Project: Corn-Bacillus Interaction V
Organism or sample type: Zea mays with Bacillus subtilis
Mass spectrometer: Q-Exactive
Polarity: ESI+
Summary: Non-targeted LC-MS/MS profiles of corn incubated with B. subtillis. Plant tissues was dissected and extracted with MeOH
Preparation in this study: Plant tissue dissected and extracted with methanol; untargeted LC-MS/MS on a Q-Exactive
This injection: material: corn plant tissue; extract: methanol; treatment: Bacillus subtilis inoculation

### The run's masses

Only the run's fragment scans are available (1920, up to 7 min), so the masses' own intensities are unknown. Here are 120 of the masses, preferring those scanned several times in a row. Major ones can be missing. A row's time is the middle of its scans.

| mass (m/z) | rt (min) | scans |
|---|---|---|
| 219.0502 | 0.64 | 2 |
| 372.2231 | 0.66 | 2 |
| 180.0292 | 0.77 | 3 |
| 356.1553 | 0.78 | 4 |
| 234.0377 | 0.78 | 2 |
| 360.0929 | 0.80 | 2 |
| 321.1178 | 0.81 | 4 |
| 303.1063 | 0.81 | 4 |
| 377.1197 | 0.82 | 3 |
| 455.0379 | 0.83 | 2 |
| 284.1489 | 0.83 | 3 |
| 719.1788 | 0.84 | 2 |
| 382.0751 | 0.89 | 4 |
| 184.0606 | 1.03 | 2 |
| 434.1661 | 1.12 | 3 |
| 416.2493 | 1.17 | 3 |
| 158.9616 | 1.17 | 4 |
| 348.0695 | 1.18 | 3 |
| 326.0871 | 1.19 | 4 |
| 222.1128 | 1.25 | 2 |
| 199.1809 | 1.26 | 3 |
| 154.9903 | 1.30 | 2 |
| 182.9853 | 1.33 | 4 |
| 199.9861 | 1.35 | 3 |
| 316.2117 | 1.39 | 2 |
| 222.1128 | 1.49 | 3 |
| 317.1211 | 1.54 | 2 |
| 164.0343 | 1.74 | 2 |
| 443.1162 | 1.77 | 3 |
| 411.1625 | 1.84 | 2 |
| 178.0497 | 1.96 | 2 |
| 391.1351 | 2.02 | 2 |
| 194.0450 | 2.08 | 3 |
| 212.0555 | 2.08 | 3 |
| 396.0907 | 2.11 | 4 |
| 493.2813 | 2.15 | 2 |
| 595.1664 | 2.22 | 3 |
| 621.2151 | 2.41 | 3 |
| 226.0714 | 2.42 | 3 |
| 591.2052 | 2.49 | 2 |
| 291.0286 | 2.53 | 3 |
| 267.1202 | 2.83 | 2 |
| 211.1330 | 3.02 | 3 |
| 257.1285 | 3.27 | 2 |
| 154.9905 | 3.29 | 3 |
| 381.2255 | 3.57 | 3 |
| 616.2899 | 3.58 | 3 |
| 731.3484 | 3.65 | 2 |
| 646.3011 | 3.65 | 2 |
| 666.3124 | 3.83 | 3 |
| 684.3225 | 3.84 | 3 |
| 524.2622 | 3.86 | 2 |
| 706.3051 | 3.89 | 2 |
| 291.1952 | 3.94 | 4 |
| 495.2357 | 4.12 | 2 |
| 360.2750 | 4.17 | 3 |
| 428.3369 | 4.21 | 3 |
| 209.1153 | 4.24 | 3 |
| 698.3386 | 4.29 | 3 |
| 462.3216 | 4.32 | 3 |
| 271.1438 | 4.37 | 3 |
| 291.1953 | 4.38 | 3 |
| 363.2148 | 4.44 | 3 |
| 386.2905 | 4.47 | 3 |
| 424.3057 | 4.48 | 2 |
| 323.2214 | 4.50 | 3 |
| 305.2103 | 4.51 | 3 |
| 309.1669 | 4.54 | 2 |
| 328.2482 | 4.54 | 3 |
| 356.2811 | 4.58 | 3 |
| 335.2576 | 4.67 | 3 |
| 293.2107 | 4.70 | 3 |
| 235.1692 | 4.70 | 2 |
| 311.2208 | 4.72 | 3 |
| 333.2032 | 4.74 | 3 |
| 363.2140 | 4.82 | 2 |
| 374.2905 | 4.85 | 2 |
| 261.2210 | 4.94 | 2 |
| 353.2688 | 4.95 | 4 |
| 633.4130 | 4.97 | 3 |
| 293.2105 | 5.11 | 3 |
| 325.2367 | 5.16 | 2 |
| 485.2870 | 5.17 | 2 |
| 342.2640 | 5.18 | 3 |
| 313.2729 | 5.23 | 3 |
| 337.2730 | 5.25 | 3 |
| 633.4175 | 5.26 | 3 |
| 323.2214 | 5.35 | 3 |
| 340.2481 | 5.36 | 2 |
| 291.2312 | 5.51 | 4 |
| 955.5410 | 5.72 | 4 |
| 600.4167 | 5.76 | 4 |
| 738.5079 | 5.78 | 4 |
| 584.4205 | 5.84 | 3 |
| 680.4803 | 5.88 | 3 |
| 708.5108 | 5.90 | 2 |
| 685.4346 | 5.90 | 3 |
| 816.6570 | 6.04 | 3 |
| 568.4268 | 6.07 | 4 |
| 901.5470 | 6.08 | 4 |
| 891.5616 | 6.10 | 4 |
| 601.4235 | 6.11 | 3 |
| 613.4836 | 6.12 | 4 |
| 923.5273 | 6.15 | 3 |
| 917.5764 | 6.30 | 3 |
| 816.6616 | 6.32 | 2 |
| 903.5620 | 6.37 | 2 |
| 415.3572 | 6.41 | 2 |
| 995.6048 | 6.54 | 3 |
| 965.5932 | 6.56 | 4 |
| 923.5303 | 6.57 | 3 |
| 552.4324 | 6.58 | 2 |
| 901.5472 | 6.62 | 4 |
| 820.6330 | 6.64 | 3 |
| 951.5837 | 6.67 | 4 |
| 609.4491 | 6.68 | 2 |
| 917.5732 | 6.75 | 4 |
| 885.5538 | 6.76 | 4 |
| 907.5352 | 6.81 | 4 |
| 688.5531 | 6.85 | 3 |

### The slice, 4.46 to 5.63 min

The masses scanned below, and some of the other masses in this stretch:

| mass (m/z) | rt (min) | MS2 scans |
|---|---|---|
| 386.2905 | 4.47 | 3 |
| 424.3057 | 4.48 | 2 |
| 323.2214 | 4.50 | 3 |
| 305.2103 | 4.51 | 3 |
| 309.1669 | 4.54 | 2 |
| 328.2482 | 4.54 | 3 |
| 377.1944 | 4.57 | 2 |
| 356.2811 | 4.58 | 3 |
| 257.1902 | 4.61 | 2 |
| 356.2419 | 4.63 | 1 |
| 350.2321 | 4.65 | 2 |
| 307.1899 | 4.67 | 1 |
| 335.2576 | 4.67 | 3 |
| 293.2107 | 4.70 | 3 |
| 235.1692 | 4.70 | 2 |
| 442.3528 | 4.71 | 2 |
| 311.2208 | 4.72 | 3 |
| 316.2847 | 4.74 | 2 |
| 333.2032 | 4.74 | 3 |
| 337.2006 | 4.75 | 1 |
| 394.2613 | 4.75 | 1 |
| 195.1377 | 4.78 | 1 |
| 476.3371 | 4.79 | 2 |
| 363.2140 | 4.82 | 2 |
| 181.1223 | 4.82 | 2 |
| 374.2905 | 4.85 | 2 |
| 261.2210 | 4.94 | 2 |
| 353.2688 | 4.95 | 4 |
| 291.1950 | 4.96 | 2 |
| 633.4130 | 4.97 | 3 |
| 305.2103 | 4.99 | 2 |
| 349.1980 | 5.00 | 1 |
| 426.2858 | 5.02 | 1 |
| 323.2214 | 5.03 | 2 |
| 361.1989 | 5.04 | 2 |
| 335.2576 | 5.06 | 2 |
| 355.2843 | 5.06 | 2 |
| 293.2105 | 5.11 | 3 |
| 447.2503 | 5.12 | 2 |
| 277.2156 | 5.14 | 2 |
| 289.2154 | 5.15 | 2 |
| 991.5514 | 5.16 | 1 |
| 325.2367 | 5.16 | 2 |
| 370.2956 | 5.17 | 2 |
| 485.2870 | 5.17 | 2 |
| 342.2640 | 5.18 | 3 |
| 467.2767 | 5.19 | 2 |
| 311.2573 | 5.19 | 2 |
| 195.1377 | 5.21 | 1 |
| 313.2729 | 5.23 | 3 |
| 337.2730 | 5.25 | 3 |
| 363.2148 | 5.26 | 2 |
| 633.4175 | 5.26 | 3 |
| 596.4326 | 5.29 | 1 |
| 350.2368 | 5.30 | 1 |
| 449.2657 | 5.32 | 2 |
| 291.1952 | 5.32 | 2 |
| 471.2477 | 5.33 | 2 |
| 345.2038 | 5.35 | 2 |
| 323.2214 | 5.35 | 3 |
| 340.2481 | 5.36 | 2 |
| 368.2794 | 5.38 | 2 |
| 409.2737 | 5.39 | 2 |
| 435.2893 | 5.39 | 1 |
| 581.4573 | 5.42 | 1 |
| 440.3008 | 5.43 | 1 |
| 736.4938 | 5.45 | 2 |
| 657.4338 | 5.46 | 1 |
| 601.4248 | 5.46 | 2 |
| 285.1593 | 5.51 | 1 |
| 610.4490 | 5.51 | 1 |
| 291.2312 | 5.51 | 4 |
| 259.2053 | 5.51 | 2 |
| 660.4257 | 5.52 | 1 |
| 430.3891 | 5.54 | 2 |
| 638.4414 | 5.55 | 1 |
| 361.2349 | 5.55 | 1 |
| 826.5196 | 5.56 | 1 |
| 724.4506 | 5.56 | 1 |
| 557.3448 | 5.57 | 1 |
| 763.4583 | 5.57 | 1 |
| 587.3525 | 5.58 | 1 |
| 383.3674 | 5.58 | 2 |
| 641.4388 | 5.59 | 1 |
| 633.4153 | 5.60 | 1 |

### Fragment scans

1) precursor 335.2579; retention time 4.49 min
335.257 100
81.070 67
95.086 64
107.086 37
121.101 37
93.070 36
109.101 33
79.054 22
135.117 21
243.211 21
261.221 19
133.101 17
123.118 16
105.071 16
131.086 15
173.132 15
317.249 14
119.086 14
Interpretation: The ion is C21H35O3+.
Peak formulas, by exact mass:
- 79.054: C6H7+
- 81.070: C6H9+
- 93.070: C7H9+
- 95.086: C7H11+
- 107.086: C8H11+
- 109.101: C8H13+
- 119.086: C9H11+
- 131.086: C10H11+
- 133.101: C10H13+
- 135.117: C10H15+
- 173.132: C13H17+
- 243.211: C18H27+ loss of C3H8O3
- 261.221: C18H29O+ loss of C3H6O2
- 317.249: C21H33O2+ loss of H2O
- 335.257: C21H35O3+ (precursor)

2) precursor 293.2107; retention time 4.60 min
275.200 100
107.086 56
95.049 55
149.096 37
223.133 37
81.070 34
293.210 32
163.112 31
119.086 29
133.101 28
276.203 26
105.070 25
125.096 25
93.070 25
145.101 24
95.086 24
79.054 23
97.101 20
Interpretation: The ion is C18H29O3+.
Peak formulas, by exact mass:
- 79.054: C6H7+
- 81.070: C6H9+
- 93.070: C7H9+
- 95.049: C6H7O+
- 95.086: C7H11+
- 97.101: C7H13+
- 105.070: C8H9+
- 107.086: C8H11+
- 119.086: C9H11+
- 125.096: C8H13O+
- 133.101: C10H13+
- 145.101: C11H13+
- 149.096: C10H13O+
- 163.112: C11H15O+
- 223.133: C13H19O3+ loss of C5H10
- 275.200: C18H27O2+ loss of H2O
- 293.210: C18H29O3+ (precursor)

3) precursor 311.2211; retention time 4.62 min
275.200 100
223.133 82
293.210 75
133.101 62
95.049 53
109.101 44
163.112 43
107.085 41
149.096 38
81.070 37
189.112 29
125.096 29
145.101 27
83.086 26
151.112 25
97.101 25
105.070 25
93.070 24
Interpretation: The ion is C18H31O4+.
Peak formulas, by exact mass:
- 81.070: C6H9+
- 83.086: C6H11+
- 93.070: C7H9+
- 95.049: C6H7O+
- 97.101: C7H13+
- 105.070: C8H9+
- 107.085: C8H11+
- 109.101: C8H13+
- 125.096: C8H13O+
- 133.101: C10H13+
- 145.101: C11H13+
- 149.096: C10H13O+
- 151.112: C10H15O+
- 163.112: C11H15O+
- 189.112: C9H17O4+
- 223.133: C13H19O3+ loss of C5H12O
- 275.200: C18H27O2+ loss of 2 H2O
- 293.210: C18H29O3+ loss of H2O

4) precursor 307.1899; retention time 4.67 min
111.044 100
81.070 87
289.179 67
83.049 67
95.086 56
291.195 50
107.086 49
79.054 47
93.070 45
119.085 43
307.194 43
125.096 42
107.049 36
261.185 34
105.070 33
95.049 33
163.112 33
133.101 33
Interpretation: The ion is C18H27O4+.
Peak formulas, by exact mass:
- 79.054: C6H7+
- 81.070: C6H9+
- 83.049: C5H7O+
- 93.070: C7H9+
- 95.049: C6H7O+
- 95.086: C7H11+
- 105.070: C8H9+
- 107.049: C7H7O+
- 107.086: C8H11+
- 111.044: C6H7O2+
- 119.085: C9H11+
- 125.096: C8H13O+
- 133.101: C10H13+
- 163.112: C11H15O+
- 261.185: C17H25O2+ loss of CH2O2
- 289.179: C18H25O3+ loss of H2O
- 307.194: C18H27O4+ (precursor)

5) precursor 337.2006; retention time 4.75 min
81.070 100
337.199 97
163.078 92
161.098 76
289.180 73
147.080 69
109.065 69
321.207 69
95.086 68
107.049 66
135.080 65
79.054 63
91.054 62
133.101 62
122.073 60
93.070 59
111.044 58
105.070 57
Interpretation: The ion is C19H29O5+.
Peak formulas, by exact mass:
- 79.054: C6H7+
- 81.070: C6H9+
- 91.054: C7H7+
- 93.070: C7H9+
- 95.086: C7H11+
- 105.070: C8H9+
- 107.049: C7H7O+
- 109.065: C7H9O+
- 111.044: C6H7O2+
- 122.073: C8H10O+•
- 133.101: C10H13+
- 135.080: C9H11O+
- 147.080: C10H11O+
- 289.180: C18H25O3+ loss of CH4O2
- 337.199: C19H29O5+ (precursor)

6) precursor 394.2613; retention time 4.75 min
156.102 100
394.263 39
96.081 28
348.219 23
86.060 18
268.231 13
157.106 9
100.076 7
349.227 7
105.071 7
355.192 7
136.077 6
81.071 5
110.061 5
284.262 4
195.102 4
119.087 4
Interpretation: Ion C22H36NO5+, likely [M+H]+ of C22H35NO5; structure open.
Peak formulas, by exact mass:
- 81.071: C6H9+
- 86.060: C4H8NO+
- 96.081: C6H10N+
- 100.076: C5H10NO+
- 105.071: C8H9+
- 119.087: C9H11+
- 156.102: C8H14NO2+
- 195.102: C11H15O3+
- 348.219: C20H30NO4+ loss of C2H6O
- 394.263: C22H36NO5+ (precursor)

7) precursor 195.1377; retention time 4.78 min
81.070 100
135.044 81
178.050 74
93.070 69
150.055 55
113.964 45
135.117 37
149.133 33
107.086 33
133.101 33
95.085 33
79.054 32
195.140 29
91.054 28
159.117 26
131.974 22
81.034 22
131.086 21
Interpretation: The ion is C12H19O2+. Possibly formed in the source.
Peak formulas, by exact mass:
- 79.054: C6H7+
- 81.034: C5H5O+
- 81.070: C6H9+
- 91.054: C7H7+
- 93.070: C7H9+
- 95.085: C7H11+
- 107.086: C8H11+ loss of C4H8O2
- 131.086: C10H11+
- 133.101: C10H13+ loss of C2H6O2
- 135.117: C10H15+ loss of C2H4O2
- 149.133: C11H17+ loss of CH2O2
- 159.117: C12H15+ loss of 2 H2O

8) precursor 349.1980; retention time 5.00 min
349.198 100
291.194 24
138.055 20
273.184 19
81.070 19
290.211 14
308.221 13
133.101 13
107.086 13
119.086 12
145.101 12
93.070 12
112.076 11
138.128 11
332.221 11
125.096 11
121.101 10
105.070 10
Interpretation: Ion C18H30NaO5+, likely [M+Na]+ of C18H30O5; structure open.
Peak formulas, by exact mass:
- 81.070: C6H9+
- 93.070: C7H9+
- 105.070: C8H9+
- 107.086: C8H11+
- 119.086: C9H11+
- 125.096: C8H13O+
- 133.101: C10H13+
- 145.101: C11H13+
- 349.198: C18H30NaO5+ (precursor)

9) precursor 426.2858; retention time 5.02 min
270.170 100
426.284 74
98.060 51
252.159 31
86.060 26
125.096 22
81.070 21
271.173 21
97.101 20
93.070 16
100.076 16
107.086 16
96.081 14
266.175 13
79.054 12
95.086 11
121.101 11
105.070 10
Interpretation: Tentative formulas, best first: C23H40NO6+, score 0.58. Under C23H40NO6+: fragment formulas: 270.170 C14H24NO4+, 266.175 C15H24NO3+, 252.159 C14H22NO3+, 125.096 C8H13O+, 107.086 C8H11+, 105.070 C8H9+, 100.076 C5H10NO+, 98.060 C5H8NO+, 97.101 C7H13+, 96.081 C6H10N+, 95.086 C7H11+, 93.070 C7H9+, 86.060 C4H8NO+, 81.070 C6H9+, 79.054 C6H7+. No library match.

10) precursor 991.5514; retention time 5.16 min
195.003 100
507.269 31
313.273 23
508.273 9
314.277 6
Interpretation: The ion is C44H90NaO18P2+.
Peak formulas, by exact mass:
- 195.003: C3H9NaO6P+
- 313.273: C19H37O3+

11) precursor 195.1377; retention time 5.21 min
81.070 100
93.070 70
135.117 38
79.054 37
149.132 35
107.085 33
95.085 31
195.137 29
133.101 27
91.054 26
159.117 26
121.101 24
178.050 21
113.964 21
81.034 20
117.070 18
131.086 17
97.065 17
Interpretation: The ion is C12H19O2+.
Peak formulas, by exact mass:
- 79.054: C6H7+
- 81.034: C5H5O+
- 81.070: C6H9+
- 91.054: C7H7+
- 93.070: C7H9+
- 95.085: C7H11+
- 97.065: C6H9O+ loss of C6H10O
- 107.085: C8H11+ loss of C4H8O2
- 117.070: C9H9+
- 131.086: C10H11+
- 133.101: C10H13+ loss of C2H6O2
- 135.117: C10H15+ loss of C2H4O2
- 149.132: C11H17+ loss of CH2O2
- 159.117: C12H15+ loss of 2 H2O
- 195.137: C12H19O2+ (precursor)

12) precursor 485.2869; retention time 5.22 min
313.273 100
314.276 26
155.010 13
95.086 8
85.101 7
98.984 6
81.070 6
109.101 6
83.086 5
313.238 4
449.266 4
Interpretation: LPG 16:0, C22H45O9P, [M+H]+ (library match). Branching and the place of the chain on the backbone are not determined.
Peak formulas, by exact mass:
- 109.101: C8H13+
- 155.010: C3H8O5P+
- 313.273: C19H37O3+
- 449.266: C22H42O7P+ loss of 2 H2O

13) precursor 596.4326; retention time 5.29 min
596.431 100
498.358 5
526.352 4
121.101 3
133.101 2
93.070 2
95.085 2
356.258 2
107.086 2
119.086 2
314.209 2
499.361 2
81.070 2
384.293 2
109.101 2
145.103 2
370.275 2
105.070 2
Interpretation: Small ions: 133.101 C10H13+, 119.086 C9H11+, 109.101 C8H13+, 107.086 C8H11+, 105.070 C8H9+, 95.085 C7H11+, 93.070 C7H9+, 81.070 C6H9+. No formula scored well. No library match.

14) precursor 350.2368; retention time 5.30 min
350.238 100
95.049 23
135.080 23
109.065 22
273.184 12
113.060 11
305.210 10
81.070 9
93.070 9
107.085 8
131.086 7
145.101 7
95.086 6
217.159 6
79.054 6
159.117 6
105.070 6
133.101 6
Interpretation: Small ions: 159.117 C12H15+, 145.101 C11H13+, 133.101 C10H13+, 131.086 C10H11+, 107.085 C8H11+, 105.070 C8H9+, 95.086 C7H11+, 93.070 C7H9+, 81.070 C6H9+, 79.054 C6H7+. No formula scored well. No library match.

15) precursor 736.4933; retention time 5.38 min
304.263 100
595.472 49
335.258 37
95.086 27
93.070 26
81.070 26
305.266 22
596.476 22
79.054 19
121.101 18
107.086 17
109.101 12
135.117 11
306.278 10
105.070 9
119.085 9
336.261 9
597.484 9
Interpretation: Fragments are those of a phosphatidylethanolamine. Mass fits PE 36:6, C41H70NO8P, as [M+H]+. Sum composition; the individual chains are not resolved.
Peak formulas, by exact mass:
- 79.054: C6H7+
- 81.070: C6H9+
- 93.070: C7H9+
- 95.086: C7H11+
- 105.070: C8H9+
- 107.086: C8H11+
- 109.101: C8H13+
- 119.085: C9H11+
- 135.117: C10H15+
- 304.263: C20H34NO+
- 306.278: C20H36NO+
- 335.258: C21H35O3+
- 595.472: C39H63O4+
- 597.484: C39H65O4+

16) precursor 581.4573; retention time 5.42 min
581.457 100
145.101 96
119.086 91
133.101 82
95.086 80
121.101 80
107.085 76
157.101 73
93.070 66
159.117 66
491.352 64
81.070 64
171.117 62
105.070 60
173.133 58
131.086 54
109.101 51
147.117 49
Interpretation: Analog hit: DG 36:6 | [M+H-H2O]+ | delta -14.0157 | -CH2. 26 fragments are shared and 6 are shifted. That gives C38H61O4+. The scaffold is a hypothesis.
Peak formulas, by exact mass:
- 81.070: C6H9+
- 93.070: C7H9+
- 95.086: C7H11+
- 105.070: C8H9+
- 107.085: C8H11+
- 109.101: C8H13+
- 119.086: C9H11+
- 131.086: C10H11+
- 133.101: C10H13+
- 145.101: C11H13+
- 147.117: C11H15+
- 157.101: C12H13+
- 159.117: C12H15+
- 171.117: C13H15+
- 173.133: C13H17+
- 581.457: C38H61O4+ (precursor)

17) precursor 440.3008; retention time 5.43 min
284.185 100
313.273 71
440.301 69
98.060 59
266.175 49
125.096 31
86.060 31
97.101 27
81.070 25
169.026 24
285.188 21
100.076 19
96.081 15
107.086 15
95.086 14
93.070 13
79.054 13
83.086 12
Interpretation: Formula only (level 4): C24H41NO6, [M+H]+.
Peak formulas, by exact mass:
- 79.054: C6H7+
- 81.070: C6H9+
- 83.086: C6H11+
- 86.060: C4H8NO+
- 93.070: C7H9+
- 95.086: C7H11+
- 96.081: C6H10N+
- 97.101: C7H13+
- 98.060: C5H8NO+
- 100.076: C5H10NO+
- 107.086: C8H11+
- 125.096: C8H13O+
- 266.175: C15H24NO3+
- 284.185: C15H26NO4+
- 313.273: C19H37O3+
- 440.301: C24H42NO6+ (precursor)

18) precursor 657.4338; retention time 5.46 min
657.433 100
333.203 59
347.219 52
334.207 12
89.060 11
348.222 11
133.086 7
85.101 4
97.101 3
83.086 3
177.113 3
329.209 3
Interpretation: Ion C37H62NaO8+, likely [M+Na]+ of C37H62O8; structure open.
Peak formulas, by exact mass:
- 83.086: C6H11+
- 85.101: C6H13+
- 97.101: C7H13+
- 333.203: C18H30NaO4+
- 347.219: C19H32NaO4+
- 657.433: C37H62NaO8+ (precursor)

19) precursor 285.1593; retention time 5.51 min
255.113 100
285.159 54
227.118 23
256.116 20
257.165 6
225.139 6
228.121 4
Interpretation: Ion C17H21N2O2+, likely [M+H]+ of C17H20N2O2; structure open.
Peak formulas, by exact mass:
- 225.139: C15H17N2+ loss of C2H4O2
- 227.118: C14H15N2O+ loss of C3H6O
- 255.113: C15H15N2O2+ loss of C2H6
- 257.165: C16H21N2O+ loss of CO
- 285.159: C17H21N2O2+ (precursor)

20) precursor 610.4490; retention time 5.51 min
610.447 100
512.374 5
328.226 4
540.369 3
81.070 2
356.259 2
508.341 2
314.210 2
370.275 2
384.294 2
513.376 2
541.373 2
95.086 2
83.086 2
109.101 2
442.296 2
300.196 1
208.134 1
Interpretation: Small ions: 109.101 C8H13+, 95.086 C7H11+, 83.086 C6H11+, 81.070 C6H9+. Tentative formulas, best first: C38H60NO5+, score 0.10. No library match.

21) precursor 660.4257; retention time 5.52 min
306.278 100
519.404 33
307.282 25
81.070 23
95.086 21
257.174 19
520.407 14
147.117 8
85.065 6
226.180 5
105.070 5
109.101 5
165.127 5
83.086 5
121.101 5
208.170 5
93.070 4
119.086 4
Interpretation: Tentatively the lipid PE 27:0;O (C32H64NO9P, [M+Na]+). Another ion of the same compound would help confirm this.
Peak formulas, by exact mass:
- 81.070: C6H9+
- 83.086: C6H11+
- 85.065: C5H9O+
- 93.070: C7H9+
- 95.086: C7H11+
- 105.070: C8H9+
- 109.101: C8H13+
- 119.086: C9H11+
- 147.117: C11H15+
- 165.127: C11H17O+
- 208.170: C13H22NO+
- 226.180: C13H24NO2+
- 257.174: C14H25O4+
- 519.404: C30H56NaO5+

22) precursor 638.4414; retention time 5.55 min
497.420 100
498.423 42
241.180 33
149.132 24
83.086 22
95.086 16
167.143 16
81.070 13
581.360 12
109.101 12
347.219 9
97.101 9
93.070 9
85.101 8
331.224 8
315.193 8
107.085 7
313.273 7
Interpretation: Elutes with scan 21, and together they fit one molecule, C32H64NO9P, as [M+Na]+ there and [M+H]+ here. That would make the ion C32H65NO9P+.
Peak formulas, by exact mass:
- 81.070: C6H9+
- 83.086: C6H11+
- 85.101: C6H13+
- 93.070: C7H9+
- 95.086: C7H11+
- 97.101: C7H13+
- 107.085: C8H11+
- 109.101: C8H13+
- 149.132: C11H17+
- 167.143: C11H19O+
- 241.180: C14H25O3+
- 313.273: C19H37O3+
- 315.193: C13H32O6P+
- 347.219: C21H31O4+
- 497.420: C30H57O5+

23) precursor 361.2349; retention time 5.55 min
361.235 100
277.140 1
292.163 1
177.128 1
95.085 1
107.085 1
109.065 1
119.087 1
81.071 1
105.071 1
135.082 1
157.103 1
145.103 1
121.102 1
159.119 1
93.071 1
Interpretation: Ion C20H34NaO4+, likely [M+Na]+ of C20H34O4; structure open.
Peak formulas, by exact mass:
- 81.071: C6H9+
- 93.071: C7H9+
- 95.085: C7H11+
- 105.071: C8H9+
- 107.085: C8H11+
- 109.065: C7H9O+
- 177.128: C12H17O+
- 277.140: C14H22NaO4+ loss of C6H12
- 361.235: C20H34NaO4+ (precursor)
Chance of each structure for C20H34O4 [M+Na]+:
- Zoapatanol, CC(C)=CCC(=O)C(C)CCCC1(C)OCC(=CCO)CCC1O: 19%
- CC(C)=CCC(O)C(C)CCCC1(C)OCC2(CC=O)CCC1O2: 5%
- something else: 76%

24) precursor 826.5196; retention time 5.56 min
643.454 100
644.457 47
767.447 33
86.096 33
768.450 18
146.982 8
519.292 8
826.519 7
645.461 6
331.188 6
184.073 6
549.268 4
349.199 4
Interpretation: Ion C42H78NNaO11P+, likely [M+Na]+ of C42H78NO11P; structure open.
Peak formulas, by exact mass:
- 86.096: C5H12N+
- 146.982: C2H5NaO4P+
- 767.447: C39H69NaO11P+ loss of C3H9N
- 768.450: C39H70NaO11P+•
- 826.519: C42H78NNaO11P+ (precursor)
Chance of each structure for C42H78NO11P [M+Na]+:
- CCCCCCCCCCCCCCCC(=O)OCC(COP(=O)([O-])OCC[N+](C)(C)C)OC(=O)CC=CCC1C(O)CC(O)C1C=CC(O)CCCCC: 15%
- CCCCCCCCCCCCCCCC(=O)OC(COC(=O)CC=CCC1C(O)CC(O)C1C=CC(O)CCCCC)COP(=O)([O-])OCC[N+](C)(C)C: 5%
- something else: 80%

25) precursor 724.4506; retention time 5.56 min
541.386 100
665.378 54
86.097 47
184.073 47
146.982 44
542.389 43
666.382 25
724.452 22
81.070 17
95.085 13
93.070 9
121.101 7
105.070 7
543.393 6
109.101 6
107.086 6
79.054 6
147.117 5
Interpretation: Neutral losses: C3H9N to 665.378. Small ions: 109.101 C8H13+, 107.086 C8H11+, 105.070 C8H9+, 95.085 C7H11+, 93.070 C7H9+, 86.097 C5H12N+, 81.070 C6H9+, 79.054 C6H7+. No formula scored well. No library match.

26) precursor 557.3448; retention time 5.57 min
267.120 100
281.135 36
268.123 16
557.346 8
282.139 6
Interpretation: Tentative composition C31H50NaO7+. Another ion of the same compound would help confirm this.
Peak formulas, by exact mass:
- 267.120: C12H20NaO5+
- 281.135: C13H22NaO5+
- 557.346: C31H50NaO7+ (precursor)

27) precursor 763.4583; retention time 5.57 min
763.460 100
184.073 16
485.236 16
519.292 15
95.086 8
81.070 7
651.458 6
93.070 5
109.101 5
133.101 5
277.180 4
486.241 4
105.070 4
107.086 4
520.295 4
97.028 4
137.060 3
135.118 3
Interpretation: Small ions: 133.101 C10H13+, 109.101 C8H13+, 107.086 C8H11+, 105.070 C8H9+, 95.086 C7H11+, 93.070 C7H9+, 81.070 C6H9+. No formula scored well. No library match.

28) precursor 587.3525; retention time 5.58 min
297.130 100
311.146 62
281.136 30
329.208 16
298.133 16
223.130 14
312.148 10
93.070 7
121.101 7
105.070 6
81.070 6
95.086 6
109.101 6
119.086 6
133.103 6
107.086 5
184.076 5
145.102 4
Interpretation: Small ions: 119.086 C9H11+, 109.101 C8H13+, 107.086 C8H11+, 105.070 C8H9+, 95.086 C7H11+, 93.070 C7H9+, 81.070 C6H9+. No formula scored well. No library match.

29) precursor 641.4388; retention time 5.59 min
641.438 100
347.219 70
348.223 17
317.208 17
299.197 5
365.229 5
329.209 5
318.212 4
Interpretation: Ion C37H62NaO7+, likely [M+Na]+ of C37H62O7; structure open.
Peak formulas, by exact mass:
- 299.197: C18H28NaO2+
- 317.208: C18H30NaO3+
- 329.209: C19H30NaO3+
- 347.219: C19H32NaO4+
- 365.229: C19H34NaO5+
- 641.438: C37H62NaO7+ (precursor)

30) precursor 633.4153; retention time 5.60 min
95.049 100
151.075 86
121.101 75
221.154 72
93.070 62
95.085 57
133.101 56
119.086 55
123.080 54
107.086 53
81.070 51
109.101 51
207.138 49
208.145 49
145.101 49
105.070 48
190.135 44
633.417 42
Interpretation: Ion C31H62NaO11+, likely [M+Na]+ of C31H62O11; structure open. Another ion of the same compound would help confirm this.
Peak formulas, by exact mass:
- 81.070: C6H9+
- 93.070: C7H9+
- 95.049: C6H7O+
- 95.085: C7H11+
- 105.070: C8H9+
- 107.086: C8H11+
- 109.101: C8H13+
- 119.086: C9H11+
- 123.080: C8H11O+
- 133.101: C10H13+
- 145.101: C11H13+
- 151.075: C9H11O2+
- 190.135: C13H18O+•
- 207.138: C13H19O2+
- 208.145: C13H20O2+•
- 221.154: C14H21O2+
- 633.417: C31H62NaO11+ (precursor)

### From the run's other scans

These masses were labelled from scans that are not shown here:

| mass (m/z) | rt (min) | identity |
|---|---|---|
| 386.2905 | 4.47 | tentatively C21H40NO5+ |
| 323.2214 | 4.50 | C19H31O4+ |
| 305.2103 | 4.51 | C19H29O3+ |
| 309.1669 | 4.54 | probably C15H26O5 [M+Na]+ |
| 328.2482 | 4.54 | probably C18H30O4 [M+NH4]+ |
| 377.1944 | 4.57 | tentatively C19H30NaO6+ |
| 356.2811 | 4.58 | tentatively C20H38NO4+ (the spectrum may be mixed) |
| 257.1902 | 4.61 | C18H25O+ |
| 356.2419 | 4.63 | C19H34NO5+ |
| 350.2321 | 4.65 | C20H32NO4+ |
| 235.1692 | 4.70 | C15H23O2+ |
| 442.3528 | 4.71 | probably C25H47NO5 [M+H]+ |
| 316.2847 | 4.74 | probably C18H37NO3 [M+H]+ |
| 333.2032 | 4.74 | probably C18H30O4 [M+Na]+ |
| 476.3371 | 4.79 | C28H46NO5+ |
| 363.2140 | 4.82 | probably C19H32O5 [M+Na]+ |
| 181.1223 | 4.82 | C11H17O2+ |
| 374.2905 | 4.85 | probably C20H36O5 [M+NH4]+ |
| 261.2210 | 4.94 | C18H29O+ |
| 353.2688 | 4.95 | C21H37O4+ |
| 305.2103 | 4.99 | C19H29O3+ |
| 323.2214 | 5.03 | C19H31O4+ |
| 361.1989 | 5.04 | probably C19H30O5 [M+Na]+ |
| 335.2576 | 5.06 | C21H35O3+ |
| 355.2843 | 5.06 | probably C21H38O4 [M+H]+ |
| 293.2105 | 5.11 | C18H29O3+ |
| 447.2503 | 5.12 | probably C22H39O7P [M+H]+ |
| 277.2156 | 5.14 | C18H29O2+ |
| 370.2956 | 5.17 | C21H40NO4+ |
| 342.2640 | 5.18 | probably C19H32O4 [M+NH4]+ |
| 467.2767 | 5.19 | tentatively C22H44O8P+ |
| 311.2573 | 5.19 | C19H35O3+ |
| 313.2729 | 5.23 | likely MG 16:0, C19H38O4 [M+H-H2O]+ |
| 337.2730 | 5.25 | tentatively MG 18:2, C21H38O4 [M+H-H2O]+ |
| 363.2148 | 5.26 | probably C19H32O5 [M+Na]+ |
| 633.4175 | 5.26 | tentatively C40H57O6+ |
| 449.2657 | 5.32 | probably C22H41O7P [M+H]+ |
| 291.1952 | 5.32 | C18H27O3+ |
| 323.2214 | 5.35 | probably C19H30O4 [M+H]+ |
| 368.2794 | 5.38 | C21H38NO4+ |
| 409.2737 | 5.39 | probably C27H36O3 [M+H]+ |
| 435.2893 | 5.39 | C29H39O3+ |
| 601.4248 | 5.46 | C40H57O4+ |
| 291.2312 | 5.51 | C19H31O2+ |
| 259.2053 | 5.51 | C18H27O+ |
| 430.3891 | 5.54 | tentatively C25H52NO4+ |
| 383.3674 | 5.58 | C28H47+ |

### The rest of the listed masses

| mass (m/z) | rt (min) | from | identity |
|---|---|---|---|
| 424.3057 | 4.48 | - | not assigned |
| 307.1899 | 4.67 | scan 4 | C18H27O4+ |
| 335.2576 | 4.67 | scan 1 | C21H35O3+ |
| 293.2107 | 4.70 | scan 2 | C18H29O3+ |
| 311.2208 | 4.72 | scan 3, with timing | probably [M+H]+ of the molecule that gives 333.2032 (C18H30O4) |
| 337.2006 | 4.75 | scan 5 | C19H29O5+ |
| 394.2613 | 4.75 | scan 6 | probably C22H35NO5 [M+H]+ |
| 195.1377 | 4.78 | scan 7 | C12H19O2+ |
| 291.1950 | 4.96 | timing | probably [M+H-2H2O]+ of the molecule that gives 349.1980 (C18H30O5) |
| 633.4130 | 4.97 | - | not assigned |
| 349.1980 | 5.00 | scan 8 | probably C18H30O5 [M+Na]+ |
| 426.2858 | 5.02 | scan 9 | not assigned |
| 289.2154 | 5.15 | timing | probably [M+H-2H2O]+ of the molecule that gives 342.2640 (C19H32O4) |
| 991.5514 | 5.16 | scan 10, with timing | probably [2M+Na]+ of the molecule that gives 485.2870 (putatively LPG 16:0) |
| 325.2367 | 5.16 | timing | probably [M+H]+ of the molecule that gives 342.2640 (C19H32O4) |
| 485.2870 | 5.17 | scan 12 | putatively LPG 16:0, C22H45O9P [M+H]+ |
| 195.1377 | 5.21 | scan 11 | C12H19O2+ |
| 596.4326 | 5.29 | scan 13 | not assigned |
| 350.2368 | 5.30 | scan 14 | not assigned |
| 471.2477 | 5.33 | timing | probably [M+Na]+ of the molecule that gives 449.2657 (C22H41O7P) |
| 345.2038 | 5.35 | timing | probably [M+Na]+ of the molecule that gives 323.2214 (C19H30O4) |
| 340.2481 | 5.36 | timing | probably [M+NH4]+ of the molecule that gives 323.2214 (C19H30O4) |
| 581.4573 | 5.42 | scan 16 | C38H61O4+ |
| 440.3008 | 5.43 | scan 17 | probably C24H41NO6 [M+H]+ |
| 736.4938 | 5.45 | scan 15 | PE 36:6, C41H70NO8P [M+H]+ |
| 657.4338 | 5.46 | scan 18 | probably C37H62O8 [M+Na]+ |
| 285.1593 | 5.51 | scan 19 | probably C17H20N2O2 [M+H]+ |
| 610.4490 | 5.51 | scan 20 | not assigned |
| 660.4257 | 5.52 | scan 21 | tentatively PE 27:0;O, C32H64NO9P [M+Na]+ |
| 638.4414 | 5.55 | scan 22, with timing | probably [M+H]+ of the molecule that gives 660.4257 (tentatively PE 27:0;O) |
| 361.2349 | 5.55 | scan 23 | probably C20H34O4 [M+Na]+ |
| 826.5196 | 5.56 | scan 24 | probably C42H78NO11P [M+Na]+ |
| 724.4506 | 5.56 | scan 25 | not assigned |
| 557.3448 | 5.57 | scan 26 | tentatively C31H50NaO7+ |
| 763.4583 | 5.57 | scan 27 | not assigned |
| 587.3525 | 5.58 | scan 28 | not assigned |
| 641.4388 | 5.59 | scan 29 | probably C37H62O7 [M+Na]+ |
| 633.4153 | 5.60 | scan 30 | probably C31H62O11 [M+Na]+ |

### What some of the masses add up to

- At 4.74 min, 2 masses probably come from one molecule, C18H30O4: 333.2032 [M+Na]+ and 311.2208 [M+H]+.
- At 5.00 min, 2 masses probably come from one molecule, C18H30O5: 349.1980 [M+Na]+ and 291.1950 [M+H-2H2O]+.
- At 5.17 min, 2 masses probably come from one molecule, putatively LPG 16:0 (C22H45O9P): 485.2870 [M+H]+ and 991.5514 [2M+Na]+.
- At 5.18 min, 3 masses probably come from one molecule, C19H32O4: 342.2640 [M+NH4]+, 325.2367 [M+H]+ and 289.2154 [M+H-2H2O]+.
- At 5.32 min, 2 masses probably come from one molecule, C22H41O7P: 449.2657 [M+H]+ and 471.2477 [M+Na]+.
- At 5.35 min, 3 masses probably come from one molecule, C19H30O4: 323.2214 [M+H]+, 345.2038 [M+Na]+ and 340.2481 [M+NH4]+.
- At 5.52 min, 2 masses probably come from one molecule, tentatively PE 27:0;O (C32H64NO9P): 660.4257 [M+Na]+ and 638.4414 [M+H]+.